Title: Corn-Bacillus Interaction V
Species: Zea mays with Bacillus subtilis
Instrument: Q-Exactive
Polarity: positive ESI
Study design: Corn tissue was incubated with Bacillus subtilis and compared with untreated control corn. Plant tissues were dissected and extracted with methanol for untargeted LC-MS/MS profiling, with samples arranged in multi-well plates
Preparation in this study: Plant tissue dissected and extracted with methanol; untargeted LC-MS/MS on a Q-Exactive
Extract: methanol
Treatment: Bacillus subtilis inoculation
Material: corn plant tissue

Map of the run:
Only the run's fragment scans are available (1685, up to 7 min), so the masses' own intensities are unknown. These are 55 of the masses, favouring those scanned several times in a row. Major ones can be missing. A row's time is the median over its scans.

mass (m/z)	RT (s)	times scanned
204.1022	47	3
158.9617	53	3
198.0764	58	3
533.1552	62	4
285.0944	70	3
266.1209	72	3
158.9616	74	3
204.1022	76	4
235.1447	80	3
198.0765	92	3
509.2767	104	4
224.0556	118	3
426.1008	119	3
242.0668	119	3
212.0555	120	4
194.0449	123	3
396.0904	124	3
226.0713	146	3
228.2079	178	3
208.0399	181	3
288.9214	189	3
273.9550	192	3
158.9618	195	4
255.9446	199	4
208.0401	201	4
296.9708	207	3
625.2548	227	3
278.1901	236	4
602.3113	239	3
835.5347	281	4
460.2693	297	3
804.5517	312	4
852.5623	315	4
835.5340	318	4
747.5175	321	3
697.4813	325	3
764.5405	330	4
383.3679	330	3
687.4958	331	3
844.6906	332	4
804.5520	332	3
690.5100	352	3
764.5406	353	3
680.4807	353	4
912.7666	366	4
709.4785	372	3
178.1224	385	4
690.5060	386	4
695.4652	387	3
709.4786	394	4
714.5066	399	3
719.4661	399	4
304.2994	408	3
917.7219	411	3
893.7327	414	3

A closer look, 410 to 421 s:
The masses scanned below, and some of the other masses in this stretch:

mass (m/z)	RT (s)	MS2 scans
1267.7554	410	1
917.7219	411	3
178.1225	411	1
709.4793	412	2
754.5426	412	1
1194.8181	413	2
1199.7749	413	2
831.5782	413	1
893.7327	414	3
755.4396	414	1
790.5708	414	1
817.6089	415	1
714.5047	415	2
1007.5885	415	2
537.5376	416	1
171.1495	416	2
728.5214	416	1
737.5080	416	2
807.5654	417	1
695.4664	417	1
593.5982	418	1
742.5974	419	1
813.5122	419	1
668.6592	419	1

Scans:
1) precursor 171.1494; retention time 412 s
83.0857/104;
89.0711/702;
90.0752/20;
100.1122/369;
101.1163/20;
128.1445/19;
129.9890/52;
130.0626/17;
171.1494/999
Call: Ion C9H19N2O+, likely [M+H]+ of C9H18N2O; structure open. Confidence 0.98.
Possible structures for C9H18N2O [M+H]+ (probability): 0.24 1-Cyclohexyl-3-ethylurea, CCNC(=O)NC1CCCCC1 | 0.07 2-amino-N-cyclohexylpropanamide, CC(N)C(=O)NC1CCCCC1 | 0.69 not listed

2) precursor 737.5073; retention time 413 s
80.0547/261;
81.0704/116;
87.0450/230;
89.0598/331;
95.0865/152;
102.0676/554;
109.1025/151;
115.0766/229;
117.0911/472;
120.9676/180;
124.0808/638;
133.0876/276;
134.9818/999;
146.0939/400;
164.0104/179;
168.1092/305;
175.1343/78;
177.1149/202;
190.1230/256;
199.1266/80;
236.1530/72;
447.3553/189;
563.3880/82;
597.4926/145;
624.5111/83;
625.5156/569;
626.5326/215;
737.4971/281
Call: Best ion formula, uncertain: C40H75NaO8P+. Another ion of the same compound would help confirm this. Confidence 0.69.

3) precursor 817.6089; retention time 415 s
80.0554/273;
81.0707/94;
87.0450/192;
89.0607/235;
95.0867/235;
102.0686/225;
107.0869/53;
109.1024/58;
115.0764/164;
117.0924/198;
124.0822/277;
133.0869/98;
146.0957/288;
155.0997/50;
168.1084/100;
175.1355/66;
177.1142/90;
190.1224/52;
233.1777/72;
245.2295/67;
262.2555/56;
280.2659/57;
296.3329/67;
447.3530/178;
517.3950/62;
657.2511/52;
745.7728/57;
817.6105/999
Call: Small ions: 146.0957 C10H12N+, 133.0869 C6H13O3+, 115.0764 C6H11O2+, 89.0607 C4H9O2+, 87.0450 C4H7O2+. Commonly read as 133.0869 (polyethylene glycol unit), 89.0607 (polyethylene glycol unit), though other structures fit.

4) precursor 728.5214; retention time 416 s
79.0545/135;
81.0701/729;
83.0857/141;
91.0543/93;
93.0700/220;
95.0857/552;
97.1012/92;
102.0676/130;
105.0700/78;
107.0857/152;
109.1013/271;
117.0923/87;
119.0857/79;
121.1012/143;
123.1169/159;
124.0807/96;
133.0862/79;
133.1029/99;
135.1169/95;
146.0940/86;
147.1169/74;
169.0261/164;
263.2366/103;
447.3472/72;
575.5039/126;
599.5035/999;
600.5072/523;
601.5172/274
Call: Likely CCCCCC=CCC=CCCCCCCCC(=O)OCC(COP(=O)(O)OC)OC(=O)CCCCCCCC=CCC=CCCCCC or a close isomer (C40H71O8P, [M+NH4]+). Confidence 0.71.

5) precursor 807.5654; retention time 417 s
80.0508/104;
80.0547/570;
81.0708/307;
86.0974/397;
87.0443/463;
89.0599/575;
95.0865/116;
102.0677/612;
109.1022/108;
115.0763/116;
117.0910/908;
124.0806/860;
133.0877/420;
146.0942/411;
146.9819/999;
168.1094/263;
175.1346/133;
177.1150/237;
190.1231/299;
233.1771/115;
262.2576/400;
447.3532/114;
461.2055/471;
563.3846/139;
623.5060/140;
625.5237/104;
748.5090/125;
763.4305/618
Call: Small ions: 115.0763 C6H11O2+, 89.0599 C4H9O2+, 87.0443 C4H7O2+, 86.0974 C5H12N+, 81.0708 C6H9+. Commonly read as 89.0599 (polyethylene glycol unit), 86.0974 (leucine or isoleucine immonium), though other structures fit.

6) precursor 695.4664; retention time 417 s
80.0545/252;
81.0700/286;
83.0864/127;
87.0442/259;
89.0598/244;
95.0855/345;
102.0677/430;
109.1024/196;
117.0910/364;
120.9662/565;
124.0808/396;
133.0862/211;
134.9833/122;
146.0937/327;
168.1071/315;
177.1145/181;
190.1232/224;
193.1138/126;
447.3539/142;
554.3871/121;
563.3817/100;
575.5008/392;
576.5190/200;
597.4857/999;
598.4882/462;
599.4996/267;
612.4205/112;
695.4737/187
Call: Ion C37H69NaO8P+, likely [M+Na]+ of C37H69O8P; structure open. Confidence 0.86. Likely class: Glycerophospholipids.

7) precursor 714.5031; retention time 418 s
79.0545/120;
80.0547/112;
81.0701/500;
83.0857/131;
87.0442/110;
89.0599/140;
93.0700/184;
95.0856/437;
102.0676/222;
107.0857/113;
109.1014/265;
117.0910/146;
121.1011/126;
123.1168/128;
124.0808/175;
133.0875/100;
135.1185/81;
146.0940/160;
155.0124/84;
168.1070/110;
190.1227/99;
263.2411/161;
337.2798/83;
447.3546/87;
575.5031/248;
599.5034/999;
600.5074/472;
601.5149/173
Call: Best ion formula, uncertain: C39H73NO8P+. Confidence 0.87. Likely class: Glycerophospholipids. This scan alone may not settle the call.

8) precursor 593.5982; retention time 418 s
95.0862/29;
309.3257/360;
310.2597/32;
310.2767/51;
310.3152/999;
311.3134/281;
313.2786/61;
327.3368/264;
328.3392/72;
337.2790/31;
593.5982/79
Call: Best ion formula, uncertain: C38H77N2O2+. This spectrum alone may not be enough to confirm it. Much of the strong signal is not assigned to this ion.

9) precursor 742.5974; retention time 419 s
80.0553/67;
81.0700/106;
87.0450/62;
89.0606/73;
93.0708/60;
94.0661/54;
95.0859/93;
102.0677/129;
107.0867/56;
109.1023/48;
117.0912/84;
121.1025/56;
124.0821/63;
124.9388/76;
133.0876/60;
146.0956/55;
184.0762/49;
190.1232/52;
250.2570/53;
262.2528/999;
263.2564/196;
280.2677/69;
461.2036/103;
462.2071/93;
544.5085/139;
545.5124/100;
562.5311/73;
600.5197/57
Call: Small ions: 95.0859 C7H11+, 93.0708 C7H9+, 89.0606 C4H9O2+, 87.0450 C4H7O2+, 81.0700 C6H9+.

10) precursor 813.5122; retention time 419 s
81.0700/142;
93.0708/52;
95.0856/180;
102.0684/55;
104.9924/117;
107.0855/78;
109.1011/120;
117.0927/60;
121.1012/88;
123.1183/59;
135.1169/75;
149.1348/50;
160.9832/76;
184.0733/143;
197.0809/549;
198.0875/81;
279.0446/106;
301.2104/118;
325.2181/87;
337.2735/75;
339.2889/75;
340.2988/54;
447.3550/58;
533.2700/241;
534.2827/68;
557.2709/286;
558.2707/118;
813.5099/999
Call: Small ions: 121.1012 C9H13+, 109.1011 C8H13+, 107.0855 C8H11+, 95.0856 C7H11+, 81.0700 C6H9+.

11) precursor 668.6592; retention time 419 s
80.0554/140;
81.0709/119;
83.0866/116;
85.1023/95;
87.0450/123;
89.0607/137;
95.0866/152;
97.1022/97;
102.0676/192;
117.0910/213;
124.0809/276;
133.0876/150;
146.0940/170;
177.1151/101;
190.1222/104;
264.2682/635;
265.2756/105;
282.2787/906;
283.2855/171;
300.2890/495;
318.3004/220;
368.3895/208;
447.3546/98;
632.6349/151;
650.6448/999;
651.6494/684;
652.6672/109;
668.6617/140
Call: Probably Cer 42:0;O3, C42H85NO4, as [M+H]+. Confidence 0.73.

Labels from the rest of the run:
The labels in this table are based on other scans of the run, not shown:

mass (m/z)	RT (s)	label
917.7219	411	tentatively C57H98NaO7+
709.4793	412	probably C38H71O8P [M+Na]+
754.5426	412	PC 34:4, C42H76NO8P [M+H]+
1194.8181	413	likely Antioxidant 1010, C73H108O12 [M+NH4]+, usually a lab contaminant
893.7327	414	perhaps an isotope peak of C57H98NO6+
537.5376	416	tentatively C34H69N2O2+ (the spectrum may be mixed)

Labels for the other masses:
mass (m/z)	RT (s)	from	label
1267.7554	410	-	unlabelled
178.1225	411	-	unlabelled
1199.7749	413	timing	probably [M+Na]+ of the molecule that gives 1194.8181 (likely Antioxidant 1010), usually a lab contaminant
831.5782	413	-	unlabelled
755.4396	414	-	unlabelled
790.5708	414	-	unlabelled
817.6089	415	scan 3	unlabelled
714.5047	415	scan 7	tentatively C39H73NO8P+
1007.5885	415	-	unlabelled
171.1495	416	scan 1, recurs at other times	probably C9H18N2O [M+H]+ (perhaps background, or a peak's tail)
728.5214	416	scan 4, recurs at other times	likely CCCCCC=CCC=CCCCCCCCC(=O)OCC(COP(=O)(O)OC)OC(=O)CCCCCCCC=CCC=CCCCCC or an isomer, C40H71O8P [M+NH4]+ (perhaps background, or a peak's tail)
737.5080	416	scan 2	tentatively C40H75NaO8P+
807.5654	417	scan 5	unlabelled
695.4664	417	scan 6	probably C37H69O8P [M+Na]+
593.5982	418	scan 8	tentatively C38H77N2O2+ (the spectrum may be mixed)
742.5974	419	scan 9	unlabelled
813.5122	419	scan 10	unlabelled
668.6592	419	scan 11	likely Cer 42:0;O3, C42H85NO4 [M+H]+

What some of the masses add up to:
- At 413 s, 2 masses probably come from one molecule, likely Antioxidant 1010 (C73H108O12), usually a lab contaminant: 1194.8181 [M+NH4]+ and 1199.7749 [M+Na]+.